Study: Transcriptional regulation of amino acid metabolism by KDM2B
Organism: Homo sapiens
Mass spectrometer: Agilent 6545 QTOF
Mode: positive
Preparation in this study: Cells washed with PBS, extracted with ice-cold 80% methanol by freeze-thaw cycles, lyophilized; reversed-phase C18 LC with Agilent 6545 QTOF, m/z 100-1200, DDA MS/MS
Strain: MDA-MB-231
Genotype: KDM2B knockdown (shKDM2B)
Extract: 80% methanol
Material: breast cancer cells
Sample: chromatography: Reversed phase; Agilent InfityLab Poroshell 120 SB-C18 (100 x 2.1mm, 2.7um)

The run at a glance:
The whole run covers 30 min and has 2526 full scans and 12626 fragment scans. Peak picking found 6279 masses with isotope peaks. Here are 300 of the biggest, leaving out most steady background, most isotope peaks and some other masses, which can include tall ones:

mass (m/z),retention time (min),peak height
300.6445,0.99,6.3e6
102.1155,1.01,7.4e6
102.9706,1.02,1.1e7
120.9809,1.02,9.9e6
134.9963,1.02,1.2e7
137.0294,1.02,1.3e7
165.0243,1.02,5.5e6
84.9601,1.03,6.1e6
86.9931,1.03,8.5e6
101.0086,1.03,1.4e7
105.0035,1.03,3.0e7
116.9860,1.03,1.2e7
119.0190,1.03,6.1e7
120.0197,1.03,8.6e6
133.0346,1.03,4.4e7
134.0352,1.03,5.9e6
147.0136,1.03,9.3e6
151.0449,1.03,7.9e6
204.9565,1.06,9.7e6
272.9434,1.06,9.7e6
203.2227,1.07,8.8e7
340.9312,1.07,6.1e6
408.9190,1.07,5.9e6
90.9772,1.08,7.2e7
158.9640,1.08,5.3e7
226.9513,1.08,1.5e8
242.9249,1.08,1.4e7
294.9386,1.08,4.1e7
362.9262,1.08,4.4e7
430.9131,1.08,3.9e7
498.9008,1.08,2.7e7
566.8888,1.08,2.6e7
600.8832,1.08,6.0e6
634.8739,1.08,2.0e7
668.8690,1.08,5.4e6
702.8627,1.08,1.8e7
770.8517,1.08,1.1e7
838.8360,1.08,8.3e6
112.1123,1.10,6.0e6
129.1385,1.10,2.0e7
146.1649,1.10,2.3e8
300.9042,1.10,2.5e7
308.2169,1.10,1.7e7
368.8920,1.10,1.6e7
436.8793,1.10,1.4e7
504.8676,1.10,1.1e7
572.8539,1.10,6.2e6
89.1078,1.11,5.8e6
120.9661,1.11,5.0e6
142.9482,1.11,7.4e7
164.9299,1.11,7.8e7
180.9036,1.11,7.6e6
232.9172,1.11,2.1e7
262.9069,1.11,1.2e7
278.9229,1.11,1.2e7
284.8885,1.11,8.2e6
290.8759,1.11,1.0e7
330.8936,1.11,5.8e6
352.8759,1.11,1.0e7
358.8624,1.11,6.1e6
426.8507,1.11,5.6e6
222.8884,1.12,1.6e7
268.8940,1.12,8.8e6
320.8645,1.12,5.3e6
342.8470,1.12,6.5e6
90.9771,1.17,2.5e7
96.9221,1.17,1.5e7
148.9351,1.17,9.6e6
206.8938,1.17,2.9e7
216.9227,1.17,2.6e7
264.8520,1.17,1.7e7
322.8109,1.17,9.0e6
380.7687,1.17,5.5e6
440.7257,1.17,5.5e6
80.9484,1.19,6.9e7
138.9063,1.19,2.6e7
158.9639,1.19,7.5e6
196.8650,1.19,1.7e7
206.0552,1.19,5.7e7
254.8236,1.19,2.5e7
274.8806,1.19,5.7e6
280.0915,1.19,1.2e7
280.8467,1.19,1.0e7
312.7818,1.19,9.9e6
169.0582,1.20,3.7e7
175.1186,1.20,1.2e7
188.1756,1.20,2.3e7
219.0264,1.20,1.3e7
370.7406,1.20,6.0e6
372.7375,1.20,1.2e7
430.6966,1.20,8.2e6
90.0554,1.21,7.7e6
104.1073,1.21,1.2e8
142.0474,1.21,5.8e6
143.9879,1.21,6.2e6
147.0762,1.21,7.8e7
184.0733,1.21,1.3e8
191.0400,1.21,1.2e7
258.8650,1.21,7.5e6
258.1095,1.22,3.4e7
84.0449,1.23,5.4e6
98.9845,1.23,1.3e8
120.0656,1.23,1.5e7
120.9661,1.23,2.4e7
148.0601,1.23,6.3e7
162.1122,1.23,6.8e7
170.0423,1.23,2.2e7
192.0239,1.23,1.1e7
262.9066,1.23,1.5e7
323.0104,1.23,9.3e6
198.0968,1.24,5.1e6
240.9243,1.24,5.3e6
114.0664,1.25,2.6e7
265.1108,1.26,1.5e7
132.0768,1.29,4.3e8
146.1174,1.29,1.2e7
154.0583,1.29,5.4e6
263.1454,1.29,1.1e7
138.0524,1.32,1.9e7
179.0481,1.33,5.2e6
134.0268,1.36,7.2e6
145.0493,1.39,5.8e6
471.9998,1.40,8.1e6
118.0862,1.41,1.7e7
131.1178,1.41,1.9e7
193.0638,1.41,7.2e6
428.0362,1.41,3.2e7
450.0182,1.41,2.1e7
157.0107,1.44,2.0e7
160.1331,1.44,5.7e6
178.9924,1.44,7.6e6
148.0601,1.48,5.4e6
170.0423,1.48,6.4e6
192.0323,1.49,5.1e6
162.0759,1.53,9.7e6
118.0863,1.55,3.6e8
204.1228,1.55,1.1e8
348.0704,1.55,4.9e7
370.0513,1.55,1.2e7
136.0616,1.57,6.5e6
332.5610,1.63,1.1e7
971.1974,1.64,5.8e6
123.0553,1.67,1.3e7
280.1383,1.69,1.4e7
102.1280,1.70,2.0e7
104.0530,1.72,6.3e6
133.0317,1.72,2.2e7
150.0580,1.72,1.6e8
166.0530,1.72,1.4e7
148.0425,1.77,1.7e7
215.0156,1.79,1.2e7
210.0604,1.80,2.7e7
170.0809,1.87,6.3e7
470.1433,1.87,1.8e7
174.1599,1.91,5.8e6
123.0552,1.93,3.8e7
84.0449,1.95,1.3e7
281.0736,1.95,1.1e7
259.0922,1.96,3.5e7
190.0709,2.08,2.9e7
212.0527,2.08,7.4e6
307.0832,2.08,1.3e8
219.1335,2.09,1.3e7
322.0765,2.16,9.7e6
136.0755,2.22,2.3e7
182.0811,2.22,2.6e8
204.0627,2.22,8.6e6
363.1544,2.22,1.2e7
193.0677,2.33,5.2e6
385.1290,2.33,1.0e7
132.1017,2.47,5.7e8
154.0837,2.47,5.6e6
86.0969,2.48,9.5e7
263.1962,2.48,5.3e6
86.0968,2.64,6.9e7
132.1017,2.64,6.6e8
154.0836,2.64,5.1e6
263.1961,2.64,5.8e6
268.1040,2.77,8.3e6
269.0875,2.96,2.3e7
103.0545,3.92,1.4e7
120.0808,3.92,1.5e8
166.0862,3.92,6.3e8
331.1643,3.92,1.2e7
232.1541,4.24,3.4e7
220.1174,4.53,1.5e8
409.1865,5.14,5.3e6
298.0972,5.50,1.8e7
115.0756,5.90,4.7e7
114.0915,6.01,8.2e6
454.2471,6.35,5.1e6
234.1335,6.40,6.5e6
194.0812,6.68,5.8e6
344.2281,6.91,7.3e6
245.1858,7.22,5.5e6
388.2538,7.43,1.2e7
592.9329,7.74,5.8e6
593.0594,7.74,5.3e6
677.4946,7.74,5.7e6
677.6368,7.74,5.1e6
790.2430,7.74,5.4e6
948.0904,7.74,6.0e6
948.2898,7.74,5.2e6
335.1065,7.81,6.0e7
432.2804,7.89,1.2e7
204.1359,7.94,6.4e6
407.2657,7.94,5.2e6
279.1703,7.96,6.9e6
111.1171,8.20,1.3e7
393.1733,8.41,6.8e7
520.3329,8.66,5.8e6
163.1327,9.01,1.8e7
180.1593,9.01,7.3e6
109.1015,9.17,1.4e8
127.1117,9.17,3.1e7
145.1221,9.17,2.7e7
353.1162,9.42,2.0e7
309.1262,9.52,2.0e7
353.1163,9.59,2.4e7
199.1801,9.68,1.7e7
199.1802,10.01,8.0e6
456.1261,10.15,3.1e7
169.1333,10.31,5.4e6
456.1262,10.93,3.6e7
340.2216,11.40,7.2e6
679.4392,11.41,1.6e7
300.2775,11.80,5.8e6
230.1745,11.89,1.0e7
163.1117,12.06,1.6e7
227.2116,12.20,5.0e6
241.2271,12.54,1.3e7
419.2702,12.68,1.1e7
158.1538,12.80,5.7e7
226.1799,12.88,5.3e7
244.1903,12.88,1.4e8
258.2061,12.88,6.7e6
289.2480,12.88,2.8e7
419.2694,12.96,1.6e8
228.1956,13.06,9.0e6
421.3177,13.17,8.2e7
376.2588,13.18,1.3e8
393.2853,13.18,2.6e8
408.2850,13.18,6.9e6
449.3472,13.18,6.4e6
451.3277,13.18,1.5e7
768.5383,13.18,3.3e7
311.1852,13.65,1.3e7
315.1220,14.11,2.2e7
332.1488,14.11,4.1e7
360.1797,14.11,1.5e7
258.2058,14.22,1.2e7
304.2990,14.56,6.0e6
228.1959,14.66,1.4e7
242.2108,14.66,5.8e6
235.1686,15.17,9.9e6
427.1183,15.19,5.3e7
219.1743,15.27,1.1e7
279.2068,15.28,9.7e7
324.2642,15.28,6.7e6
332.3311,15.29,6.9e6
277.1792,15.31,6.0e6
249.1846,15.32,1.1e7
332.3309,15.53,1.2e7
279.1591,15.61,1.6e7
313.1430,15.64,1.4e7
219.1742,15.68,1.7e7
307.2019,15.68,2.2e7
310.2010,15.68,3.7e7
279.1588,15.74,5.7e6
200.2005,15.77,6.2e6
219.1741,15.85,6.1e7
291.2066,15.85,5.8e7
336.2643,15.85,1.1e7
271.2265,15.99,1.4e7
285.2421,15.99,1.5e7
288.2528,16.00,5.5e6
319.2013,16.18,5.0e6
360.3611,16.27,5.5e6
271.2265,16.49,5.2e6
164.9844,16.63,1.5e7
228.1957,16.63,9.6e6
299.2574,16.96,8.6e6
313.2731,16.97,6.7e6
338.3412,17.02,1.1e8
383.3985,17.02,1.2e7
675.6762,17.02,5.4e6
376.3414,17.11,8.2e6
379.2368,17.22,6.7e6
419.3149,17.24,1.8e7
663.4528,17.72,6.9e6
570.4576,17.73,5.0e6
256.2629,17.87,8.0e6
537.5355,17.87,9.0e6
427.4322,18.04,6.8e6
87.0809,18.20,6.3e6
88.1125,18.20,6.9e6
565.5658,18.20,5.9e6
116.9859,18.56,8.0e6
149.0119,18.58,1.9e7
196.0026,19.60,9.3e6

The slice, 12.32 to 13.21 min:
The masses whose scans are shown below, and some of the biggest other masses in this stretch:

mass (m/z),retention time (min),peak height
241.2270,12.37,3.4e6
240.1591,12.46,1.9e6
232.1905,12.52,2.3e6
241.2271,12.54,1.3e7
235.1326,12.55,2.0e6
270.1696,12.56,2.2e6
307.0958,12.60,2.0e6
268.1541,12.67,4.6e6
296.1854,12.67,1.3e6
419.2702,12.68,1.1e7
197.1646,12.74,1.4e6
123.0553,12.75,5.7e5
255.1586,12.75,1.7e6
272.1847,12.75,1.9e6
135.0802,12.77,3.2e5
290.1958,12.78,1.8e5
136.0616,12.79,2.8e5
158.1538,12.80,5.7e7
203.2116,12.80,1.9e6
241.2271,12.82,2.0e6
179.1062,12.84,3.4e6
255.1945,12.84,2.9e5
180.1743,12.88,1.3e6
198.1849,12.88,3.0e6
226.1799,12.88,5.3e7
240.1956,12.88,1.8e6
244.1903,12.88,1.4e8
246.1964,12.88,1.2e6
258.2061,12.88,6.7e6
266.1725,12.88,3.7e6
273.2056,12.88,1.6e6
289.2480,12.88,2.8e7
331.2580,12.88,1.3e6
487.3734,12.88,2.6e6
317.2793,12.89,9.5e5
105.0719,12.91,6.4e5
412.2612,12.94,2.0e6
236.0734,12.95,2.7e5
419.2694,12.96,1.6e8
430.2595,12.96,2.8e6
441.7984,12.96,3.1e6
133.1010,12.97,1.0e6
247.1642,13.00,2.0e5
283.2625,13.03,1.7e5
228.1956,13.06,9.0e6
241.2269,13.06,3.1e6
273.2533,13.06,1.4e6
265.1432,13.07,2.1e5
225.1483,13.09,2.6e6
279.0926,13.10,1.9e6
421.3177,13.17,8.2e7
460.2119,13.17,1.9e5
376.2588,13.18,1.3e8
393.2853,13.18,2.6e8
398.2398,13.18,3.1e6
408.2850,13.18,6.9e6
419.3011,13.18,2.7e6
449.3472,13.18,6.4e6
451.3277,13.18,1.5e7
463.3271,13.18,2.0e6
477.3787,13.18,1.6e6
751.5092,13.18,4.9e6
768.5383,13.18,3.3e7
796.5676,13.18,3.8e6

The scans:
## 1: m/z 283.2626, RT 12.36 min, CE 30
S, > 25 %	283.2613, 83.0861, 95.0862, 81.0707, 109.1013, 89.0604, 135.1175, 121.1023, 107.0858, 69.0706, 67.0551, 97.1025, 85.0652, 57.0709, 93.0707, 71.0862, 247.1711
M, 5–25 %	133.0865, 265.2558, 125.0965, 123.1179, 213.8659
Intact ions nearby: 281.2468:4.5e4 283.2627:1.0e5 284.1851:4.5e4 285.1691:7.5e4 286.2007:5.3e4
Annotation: By mass alone: 125.0965 C8H13O+, 123.1179 C9H15+, 109.1013 C8H13+, 95.0862 C7H11+, 89.0604 C4H9O2+, 85.0652 C5H9O+, 83.0861 C6H11+, 81.0707 C6H9+, 71.0862 C5H11+, 69.0706 C5H9+. Often a marker: 89.0604 (polyethylene glycol unit); isomers are possible.

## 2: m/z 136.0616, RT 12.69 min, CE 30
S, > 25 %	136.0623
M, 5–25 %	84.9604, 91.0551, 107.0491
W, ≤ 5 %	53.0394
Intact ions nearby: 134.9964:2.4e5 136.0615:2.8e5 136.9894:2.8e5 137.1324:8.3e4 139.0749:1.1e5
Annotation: Best ion formula, uncertain: C5H6N5+.

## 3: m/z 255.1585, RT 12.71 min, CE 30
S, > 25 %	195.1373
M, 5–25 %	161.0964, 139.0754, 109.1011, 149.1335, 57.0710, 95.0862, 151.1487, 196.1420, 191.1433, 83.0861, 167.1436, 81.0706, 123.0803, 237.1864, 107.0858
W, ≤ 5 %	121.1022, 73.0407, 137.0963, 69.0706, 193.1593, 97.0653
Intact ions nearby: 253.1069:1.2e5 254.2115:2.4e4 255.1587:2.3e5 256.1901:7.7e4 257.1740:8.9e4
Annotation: C14H23O4+; most likely C14H22O4 as [M+H]+. No structure assigned.

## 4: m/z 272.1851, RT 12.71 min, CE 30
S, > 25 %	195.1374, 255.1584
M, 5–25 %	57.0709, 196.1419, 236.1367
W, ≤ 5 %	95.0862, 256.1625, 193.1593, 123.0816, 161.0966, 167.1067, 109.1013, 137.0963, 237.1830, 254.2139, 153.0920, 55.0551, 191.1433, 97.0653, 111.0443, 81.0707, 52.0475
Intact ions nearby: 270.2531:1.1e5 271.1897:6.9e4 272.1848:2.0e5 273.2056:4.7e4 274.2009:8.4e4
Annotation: Comes out with scan 3, and together they fit one molecule, C14H22O4, as [M+H]+ there and [M+NH4]+ here. The ion is then C14H26NO4+.

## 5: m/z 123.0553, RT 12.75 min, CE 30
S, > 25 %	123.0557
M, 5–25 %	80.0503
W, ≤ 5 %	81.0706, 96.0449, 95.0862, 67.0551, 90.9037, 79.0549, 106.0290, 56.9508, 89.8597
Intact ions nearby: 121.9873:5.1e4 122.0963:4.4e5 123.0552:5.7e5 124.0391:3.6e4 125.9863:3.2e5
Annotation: [M+H]+ of C6H6N2O, probably Nicotinamide, NC(=O)c1cccnc1.
Candidates for C6H6N2O [M+H]+, with the chance of each:
- Nicotinamide, NC(=O)c1cccnc1 (88%)
- Isonicotinamide, NC(=O)c1ccncc1 (6%)
- other (6%)
Peak formulas, by exact mass:
- 123.0557 C6H7N2O+ (precursor)
- 106.0290 C6H4NO+ (loss of NH3)
- 96.0449 C5H6NO+ (loss of HCN)
- 80.0503 C5H6N+ (loss of HNCO)
- 67.0551 C5H7+ (loss of CN2O)

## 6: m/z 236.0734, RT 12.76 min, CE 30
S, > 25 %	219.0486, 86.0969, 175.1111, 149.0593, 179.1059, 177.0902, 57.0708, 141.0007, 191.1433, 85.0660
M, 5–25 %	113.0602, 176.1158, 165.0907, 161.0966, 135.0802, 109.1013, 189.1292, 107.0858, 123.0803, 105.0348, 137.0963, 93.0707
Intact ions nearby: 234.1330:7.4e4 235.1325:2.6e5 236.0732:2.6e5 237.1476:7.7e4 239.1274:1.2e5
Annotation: C12H14NO2S+; most likely C12H10O2S as [M+NH4]+. No structure assigned.

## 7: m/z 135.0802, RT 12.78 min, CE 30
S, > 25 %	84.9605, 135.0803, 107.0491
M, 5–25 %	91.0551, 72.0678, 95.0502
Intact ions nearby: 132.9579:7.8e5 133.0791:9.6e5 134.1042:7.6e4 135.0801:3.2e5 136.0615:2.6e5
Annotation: Ion formula C9H11O+; adduct and structure open.

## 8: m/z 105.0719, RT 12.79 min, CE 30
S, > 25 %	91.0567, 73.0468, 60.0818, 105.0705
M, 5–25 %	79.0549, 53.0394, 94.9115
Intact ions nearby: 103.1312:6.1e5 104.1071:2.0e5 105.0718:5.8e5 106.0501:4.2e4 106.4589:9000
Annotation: Losses from the precursor: CH4O to 73.0468. By mass alone: 79.0549 C6H7+.

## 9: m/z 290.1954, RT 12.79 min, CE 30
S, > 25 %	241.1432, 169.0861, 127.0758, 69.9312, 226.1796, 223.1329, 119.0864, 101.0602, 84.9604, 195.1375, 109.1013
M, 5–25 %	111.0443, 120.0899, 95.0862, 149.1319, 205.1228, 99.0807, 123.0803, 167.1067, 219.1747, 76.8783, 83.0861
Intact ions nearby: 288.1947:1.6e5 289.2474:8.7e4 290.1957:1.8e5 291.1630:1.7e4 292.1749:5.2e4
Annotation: Best ion formula, uncertain: C14H28NO5+.

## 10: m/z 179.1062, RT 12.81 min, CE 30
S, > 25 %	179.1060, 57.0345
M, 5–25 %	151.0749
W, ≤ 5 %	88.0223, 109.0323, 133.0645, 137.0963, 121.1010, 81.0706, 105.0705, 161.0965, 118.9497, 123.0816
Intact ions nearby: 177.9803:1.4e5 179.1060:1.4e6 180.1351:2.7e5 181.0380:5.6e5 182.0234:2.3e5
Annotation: Best ion formula, uncertain: C11H15O2+. This spectrum alone may not be enough to confirm it.
Peak formulas, by exact mass:
- 179.1060 C11H15O2+ (precursor)
- 133.0645 C9H9O+ (loss of C2H6O)
- 57.0345 C3H5O+ (loss of C8H10O)

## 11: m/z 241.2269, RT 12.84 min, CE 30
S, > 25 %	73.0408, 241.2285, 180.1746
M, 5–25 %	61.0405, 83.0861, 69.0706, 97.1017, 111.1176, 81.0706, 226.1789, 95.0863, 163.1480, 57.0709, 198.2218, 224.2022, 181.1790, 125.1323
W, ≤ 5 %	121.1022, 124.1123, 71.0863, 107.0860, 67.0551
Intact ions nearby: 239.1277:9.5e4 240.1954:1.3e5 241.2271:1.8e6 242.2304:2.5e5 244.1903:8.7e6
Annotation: Best ion formula, uncertain: C14H29N2O+.
Peak formulas, by exact mass:
- 241.2285 C14H29N2O+ (precursor)
- 224.2022 C14H26NO+ (loss of NH3)
- 198.2218 C13H28N+ (loss of HNCO)
- 180.1746 C12H22N+ (loss of C2H7NO)
- 163.1480 C12H19+
- 125.1323 C9H17+ (loss of C5H12N2O)
- 124.1123 C8H14N+ (loss of C6H15NO)
- 121.1022 C9H13+
- 111.1176 C8H15+ (loss of C6H14N2O)
- 107.0860 C8H11+
- 97.1017 C7H13+ (loss of C7H16N2O)
- 95.0863 C7H11+ (loss of C7H18N2O)
- 83.0861 C6H11+ (loss of C8H18N2O)
- 81.0706 C6H9+ (loss of C8H20N2O)
- 73.0408 C2H5N2O+ (loss of C12H24)
- 71.0863 C5H11+ (loss of C9H18N2O)
- 69.0706 C5H9+ (loss of C9H20N2O)
- 57.0709 C4H9+ (loss of C10H20N2O)

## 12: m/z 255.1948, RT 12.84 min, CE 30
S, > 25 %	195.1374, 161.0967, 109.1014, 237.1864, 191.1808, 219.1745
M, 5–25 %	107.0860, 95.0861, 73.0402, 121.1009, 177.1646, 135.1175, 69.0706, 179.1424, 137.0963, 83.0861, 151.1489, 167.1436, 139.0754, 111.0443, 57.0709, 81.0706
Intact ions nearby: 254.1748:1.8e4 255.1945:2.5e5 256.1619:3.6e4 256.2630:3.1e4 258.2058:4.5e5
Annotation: C15H27O3+; most likely C15H26O3 as [M+H]+. No structure assigned.
Peak formulas, by exact mass:
- 237.1864 C15H25O2+ (loss of H2O)
- 219.1745 C15H23O+ (loss of 2 H2O)
- 191.1808 C14H23+ (loss of CH2O2 + H2O)
- 177.1646 C13H21+ (loss of C2H6O3)
- 167.1436 C11H19O+ (loss of C4H8O2)
- 151.1489 C11H19+ (loss of C4H8O3)
- 139.0754 C8H11O2+ (loss of C7H16O)
- 137.0963 C9H13O+ (loss of C6H14O2)
- 135.1175 C10H15+ (loss of C5H12O3)
- 121.1009 C9H13+ (loss of C6H14O3)
- 111.0443 C6H7O2+ (loss of C9H20O)
- 109.1014 C8H13+ (loss of C7H14O3)
- 107.0860 C8H11+ (loss of C7H16O3)
- 95.0861 C7H11+ (loss of C8H16O3)
- 83.0861 C6H11+ (loss of C9H16O3)
- 81.0706 C6H9+ (loss of C9H18O3)
- 69.0706 C5H9+ (loss of C10H18O3)
- 57.0709 C4H9+ (loss of C11H18O3)

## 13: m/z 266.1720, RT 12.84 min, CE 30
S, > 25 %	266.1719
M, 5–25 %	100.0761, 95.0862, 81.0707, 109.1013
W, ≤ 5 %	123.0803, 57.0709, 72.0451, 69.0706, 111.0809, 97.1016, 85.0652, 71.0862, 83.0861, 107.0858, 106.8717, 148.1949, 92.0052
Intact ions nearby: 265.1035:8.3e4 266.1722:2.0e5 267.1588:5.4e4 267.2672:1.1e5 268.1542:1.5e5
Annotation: Tentative formulas, best first: C13H25NNaO3+, score 0.13. By mass alone: 111.0809 C7H11O+, 109.1013 C8H13+, 100.0761 C5H10NO+, 97.1016 C7H13+, 95.0862 C7H11+, 85.0652 C5H9O+, 83.0861 C6H11+, 81.0707 C6H9+, 72.0451 C3H6NO+, 71.0862 C5H11+, 69.0706 C5H9+.

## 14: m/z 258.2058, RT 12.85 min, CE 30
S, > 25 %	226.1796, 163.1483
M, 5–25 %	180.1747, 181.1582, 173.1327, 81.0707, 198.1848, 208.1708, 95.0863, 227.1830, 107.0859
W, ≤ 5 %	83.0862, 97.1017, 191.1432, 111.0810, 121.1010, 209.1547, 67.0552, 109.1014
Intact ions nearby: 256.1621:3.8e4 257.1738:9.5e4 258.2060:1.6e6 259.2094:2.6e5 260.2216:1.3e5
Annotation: C14H28NO3+; most likely C14H27NO3 as [M+H]+. No structure assigned.

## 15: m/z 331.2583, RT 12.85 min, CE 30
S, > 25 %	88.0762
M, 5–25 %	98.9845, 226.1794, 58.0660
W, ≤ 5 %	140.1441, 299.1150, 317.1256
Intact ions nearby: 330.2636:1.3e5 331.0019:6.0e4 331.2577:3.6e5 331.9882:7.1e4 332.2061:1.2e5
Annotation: Tentative formulas, best first: C17H35N2O4+, score 0.33. By mass alone: 88.0762 C4H10NO+.

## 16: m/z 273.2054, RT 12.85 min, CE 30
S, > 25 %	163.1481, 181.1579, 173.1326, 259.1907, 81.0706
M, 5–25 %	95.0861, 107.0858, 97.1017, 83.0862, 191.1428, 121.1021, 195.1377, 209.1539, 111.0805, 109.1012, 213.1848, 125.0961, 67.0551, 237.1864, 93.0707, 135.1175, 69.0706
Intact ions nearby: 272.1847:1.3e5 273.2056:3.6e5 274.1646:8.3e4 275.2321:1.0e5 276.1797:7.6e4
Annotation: C15H29O4+; most likely C15H28O4 as [M+H]+. No structure assigned.
Candidates for C15H28O4 [M+H]+, with the chance of each:
- Dimethyl brassylate, COC(=O)CCCCCCCCCCCC(=O)OC (15%)
- other (85%)
Peak formulas, by exact mass:
- 259.1907 C14H27O4+ (loss of CH2)
- 237.1864 C15H25O2+ (loss of 2 H2O)
- 213.1848 C13H25O2+ (loss of C2H4O2)
- 209.1539 C13H21O2+
- 191.1428 C13H19O+
- 173.1326 C13H17+
- 163.1481 C12H19+
- 135.1175 C10H15+
- 125.0961 C8H13O+ (loss of C7H16O3)
- 121.1021 C9H13+
- 111.0805 C7H11O+ (loss of C8H18O3)
- 109.1012 C8H13+ (loss of C7H16O4)
- 107.0858 C8H11+
- 97.1017 C7H13+ (loss of C8H16O4)
- 95.0861 C7H11+ (loss of C8H18O4)
- 93.0707 C7H9+
- 83.0862 C6H11+ (loss of C9H18O4)
- 81.0706 C6H9+ (loss of C9H20O4)
- 69.0706 C5H9+
- 67.0551 C5H7+

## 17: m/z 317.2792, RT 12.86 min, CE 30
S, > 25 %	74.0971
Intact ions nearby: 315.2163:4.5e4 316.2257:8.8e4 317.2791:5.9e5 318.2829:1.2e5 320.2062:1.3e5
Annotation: Best ion formula, uncertain: C17H37N2O3+.
Peak formulas, by exact mass:
- 74.0971 C4H12N+

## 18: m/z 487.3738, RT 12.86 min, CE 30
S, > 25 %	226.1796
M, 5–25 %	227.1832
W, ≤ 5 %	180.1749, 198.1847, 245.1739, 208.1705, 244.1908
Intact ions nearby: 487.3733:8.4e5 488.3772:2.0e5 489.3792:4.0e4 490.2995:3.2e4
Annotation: Ion formula C26H51N2O6+; adduct and structure open. Another ion of the same compound would help confirm this.

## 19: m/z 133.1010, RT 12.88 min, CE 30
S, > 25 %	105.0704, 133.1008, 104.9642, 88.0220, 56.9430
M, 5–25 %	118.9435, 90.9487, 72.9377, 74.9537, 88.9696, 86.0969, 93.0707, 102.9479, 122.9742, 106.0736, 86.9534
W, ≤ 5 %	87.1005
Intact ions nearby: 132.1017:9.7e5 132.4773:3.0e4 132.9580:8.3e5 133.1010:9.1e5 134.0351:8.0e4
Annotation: Losses from the precursor: C2H4 to 105.0704. By mass alone: 105.0704 C8H9+, 93.0707 C7H9+.

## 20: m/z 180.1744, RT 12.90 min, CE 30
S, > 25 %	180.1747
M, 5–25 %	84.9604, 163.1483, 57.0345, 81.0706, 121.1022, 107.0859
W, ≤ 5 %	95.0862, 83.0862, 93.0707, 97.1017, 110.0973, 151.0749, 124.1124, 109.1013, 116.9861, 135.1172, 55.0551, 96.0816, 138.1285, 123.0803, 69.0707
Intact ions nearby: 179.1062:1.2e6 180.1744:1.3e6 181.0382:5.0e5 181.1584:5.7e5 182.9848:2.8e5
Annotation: Comes out with scan 14, which has this ion among its fragments, so it may be a piece broken off in the ion source. Going by this scan only: Ion formula C12H22N+; adduct and structure open. May be an in-source fragment.
Peak formulas, by exact mass:
- 180.1747 C12H22N+ (precursor)
- 163.1483 C12H19+ (loss of NH3)
- 138.1285 C9H16N+ (loss of C3H6)
- 135.1172 C10H15+ (loss of C2H7N)
- 124.1124 C8H14N+ (loss of C4H8)
- 121.1022 C9H13+ (loss of C3H9N)
- 110.0973 C7H12N+ (loss of C5H10)
- 109.1013 C8H13+ (loss of C4H9N)
- 107.0859 C8H11+ (loss of C4H11N)
- 97.1017 C7H13+ (loss of C5H9N)
- 96.0816 C6H10N+ (loss of C6H12)
- 95.0862 C7H11+ (loss of C5H11N)
- 93.0707 C7H9+ (loss of C5H13N)
- 83.0862 C6H11+ (loss of C6H11N)
- 81.0706 C6H9+ (loss of C6H13N)
- 69.0707 C5H9+ (loss of C7H13N)
- 55.0551 C4H7+ (loss of C8H15N)

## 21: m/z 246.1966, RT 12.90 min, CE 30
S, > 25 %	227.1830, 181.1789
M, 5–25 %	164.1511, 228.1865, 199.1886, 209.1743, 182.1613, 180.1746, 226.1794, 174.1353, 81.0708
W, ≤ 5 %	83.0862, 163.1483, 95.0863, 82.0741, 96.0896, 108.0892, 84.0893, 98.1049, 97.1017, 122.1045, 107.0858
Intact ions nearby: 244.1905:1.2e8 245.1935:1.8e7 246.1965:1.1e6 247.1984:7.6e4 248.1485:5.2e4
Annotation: By mass alone: 81.0708 C6H9+.

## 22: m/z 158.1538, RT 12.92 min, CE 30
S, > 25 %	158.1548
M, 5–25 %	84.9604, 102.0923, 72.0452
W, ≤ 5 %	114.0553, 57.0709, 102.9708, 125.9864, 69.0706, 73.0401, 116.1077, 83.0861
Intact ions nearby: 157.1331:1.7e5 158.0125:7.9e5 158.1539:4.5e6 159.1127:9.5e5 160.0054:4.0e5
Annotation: C9H20NO+; most likely C9H19NO as [M+H]+. No structure assigned.
Candidates for C9H19NO [M+H]+, with the chance of each:
- N,N-dimethylheptanamide, CCCCCCC(=O)N(C)C (6%)
- N,N-dibutylformamide, CCCCN(C=O)CCCC (5%)
- other (89%)
Peak formulas, by exact mass:
- 158.1548 C9H20NO+ (precursor)
- 102.0923 C5H12NO+ (loss of C4H8)
- 72.0452 C3H6NO+ (loss of C6H14)
- 57.0709 C4H9+ (loss of C5H11NO)

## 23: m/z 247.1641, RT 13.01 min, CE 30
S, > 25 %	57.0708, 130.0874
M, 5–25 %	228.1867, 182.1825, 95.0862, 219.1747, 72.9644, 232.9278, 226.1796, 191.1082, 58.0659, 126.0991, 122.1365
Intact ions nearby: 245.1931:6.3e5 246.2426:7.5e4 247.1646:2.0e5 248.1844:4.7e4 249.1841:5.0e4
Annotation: By mass alone: 95.0862 C7H11+, 58.0659 C3H8N+.

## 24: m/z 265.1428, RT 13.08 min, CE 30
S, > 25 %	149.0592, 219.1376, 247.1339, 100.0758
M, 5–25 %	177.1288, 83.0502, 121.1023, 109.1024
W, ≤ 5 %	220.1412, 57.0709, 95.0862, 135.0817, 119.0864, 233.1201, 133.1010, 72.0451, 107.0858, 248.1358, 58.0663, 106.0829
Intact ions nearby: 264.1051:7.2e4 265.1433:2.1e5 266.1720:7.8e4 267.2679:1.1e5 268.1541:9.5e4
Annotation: C15H21O4+; most likely C15H20O4 as [M+H]+. No structure assigned.

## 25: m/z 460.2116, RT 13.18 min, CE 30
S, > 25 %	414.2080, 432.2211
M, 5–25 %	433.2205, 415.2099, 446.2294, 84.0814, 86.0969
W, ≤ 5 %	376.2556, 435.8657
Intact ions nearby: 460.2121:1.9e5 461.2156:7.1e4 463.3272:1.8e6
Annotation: Losses from the precursor: CH2O2 to 414.2080. By mass alone: 86.0969 C5H12N+, 84.0814 C5H10N+.

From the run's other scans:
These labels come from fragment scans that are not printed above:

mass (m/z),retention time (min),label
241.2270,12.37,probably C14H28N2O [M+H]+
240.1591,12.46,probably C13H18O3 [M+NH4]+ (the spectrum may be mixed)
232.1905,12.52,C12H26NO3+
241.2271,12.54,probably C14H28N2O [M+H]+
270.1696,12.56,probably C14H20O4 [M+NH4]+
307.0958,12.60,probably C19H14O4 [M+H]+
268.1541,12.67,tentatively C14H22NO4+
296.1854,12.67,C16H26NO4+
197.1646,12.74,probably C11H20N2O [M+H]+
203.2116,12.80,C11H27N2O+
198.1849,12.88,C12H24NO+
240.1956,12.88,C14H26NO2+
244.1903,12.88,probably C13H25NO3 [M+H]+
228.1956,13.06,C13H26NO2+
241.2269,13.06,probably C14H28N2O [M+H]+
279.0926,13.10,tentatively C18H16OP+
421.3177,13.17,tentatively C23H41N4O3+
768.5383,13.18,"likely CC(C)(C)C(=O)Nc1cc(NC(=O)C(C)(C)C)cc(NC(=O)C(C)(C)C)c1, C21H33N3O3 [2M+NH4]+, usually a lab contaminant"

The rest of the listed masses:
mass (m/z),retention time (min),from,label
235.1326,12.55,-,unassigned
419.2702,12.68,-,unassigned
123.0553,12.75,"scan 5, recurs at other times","likely Nicotinamide, C6H6N2O [M+H]+ (perhaps background, or a peak's tail)"
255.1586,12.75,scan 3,probably C14H22O4 [M+H]+
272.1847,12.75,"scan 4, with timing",probably [M+NH4]+ of the molecule that gives 255.1586 (C14H22O4)
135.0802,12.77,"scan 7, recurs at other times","probably C9H11O+ (perhaps background, or a peak's tail)"
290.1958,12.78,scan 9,tentatively C14H28NO5+
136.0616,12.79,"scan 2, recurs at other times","tentatively C5H6N5+ (perhaps background, or a peak's tail)"
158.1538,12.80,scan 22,probably C9H19NO [M+H]+
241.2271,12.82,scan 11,tentatively C14H29N2O+
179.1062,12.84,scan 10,tentatively C11H15O2+
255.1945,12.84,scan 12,probably C15H26O3 [M+H]+
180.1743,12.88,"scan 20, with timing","C12H22N+, probably an in-source fragment of the molecule that gives 258.2061 (C14H27NO3)"
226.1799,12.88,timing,probably [M+H-H2O]+ of the molecule that gives 244.1903 (C13H25NO3)
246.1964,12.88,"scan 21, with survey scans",probably an isotope peak of 244.1903
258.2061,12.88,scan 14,probably C14H27NO3 [M+H]+
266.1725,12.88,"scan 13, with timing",probably [M+Na]+ of the molecule that gives 244.1903 (C13H25NO3)
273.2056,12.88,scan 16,probably C15H28O4 [M+H]+
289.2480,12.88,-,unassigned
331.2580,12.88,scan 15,unassigned
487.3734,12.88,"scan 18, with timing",probably [2M+H]+ of the molecule that gives 244.1903 (C13H25NO3)
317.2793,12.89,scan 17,tentatively C17H37N2O3+
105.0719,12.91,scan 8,unassigned
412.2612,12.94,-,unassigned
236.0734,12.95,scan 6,probably C12H10O2S [M+NH4]+
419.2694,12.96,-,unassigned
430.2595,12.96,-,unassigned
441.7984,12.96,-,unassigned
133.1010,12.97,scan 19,unassigned
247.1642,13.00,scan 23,unassigned
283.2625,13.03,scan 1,unassigned
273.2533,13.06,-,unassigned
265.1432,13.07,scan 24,probably C15H20O4 [M+H]+
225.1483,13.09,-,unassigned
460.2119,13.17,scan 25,unassigned
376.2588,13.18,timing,"probably [M+H]+ of the molecule that gives 768.5383 (C21H33N3O3), usually a lab contaminant"
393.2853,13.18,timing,"probably [M+NH4]+ of the molecule that gives 768.5383 (C21H33N3O3), usually a lab contaminant"
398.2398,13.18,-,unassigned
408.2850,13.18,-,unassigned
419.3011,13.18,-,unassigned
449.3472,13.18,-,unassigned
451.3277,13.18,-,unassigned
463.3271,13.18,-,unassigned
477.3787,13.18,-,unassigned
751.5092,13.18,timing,"probably [2M+H]+ of the molecule that gives 768.5383 (C21H33N3O3), usually a lab contaminant"
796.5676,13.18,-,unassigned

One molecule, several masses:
- At 12.75 min, 2 masses probably come from one molecule, C14H22O4: 255.1586 [M+H]+ and 272.1847 [M+NH4]+.
- At 12.88 min, 2 masses probably come from one molecule, C14H27NO3: 258.2061 [M+H]+ and 180.1743 fragment.
- At 12.88 min, 4 masses probably come from one molecule, C13H25NO3: 244.1903 [M+H]+, 266.1725 [M+Na]+, 226.1799 [M+H-H2O]+ and 487.3734 [2M+H]+.
- At 13.18 min, 4 masses probably come from one molecule, likely CC(C)(C)C(=O)Nc1cc(NC(=O)C(C)(C)C)cc(NC(=O)C(C)(C)C)c1 (C21H33N3O3), usually a lab contaminant: 768.5383 [2M+NH4]+, 376.2588 [M+H]+, 393.2853 [M+NH4]+ and 751.5092 [2M+H]+.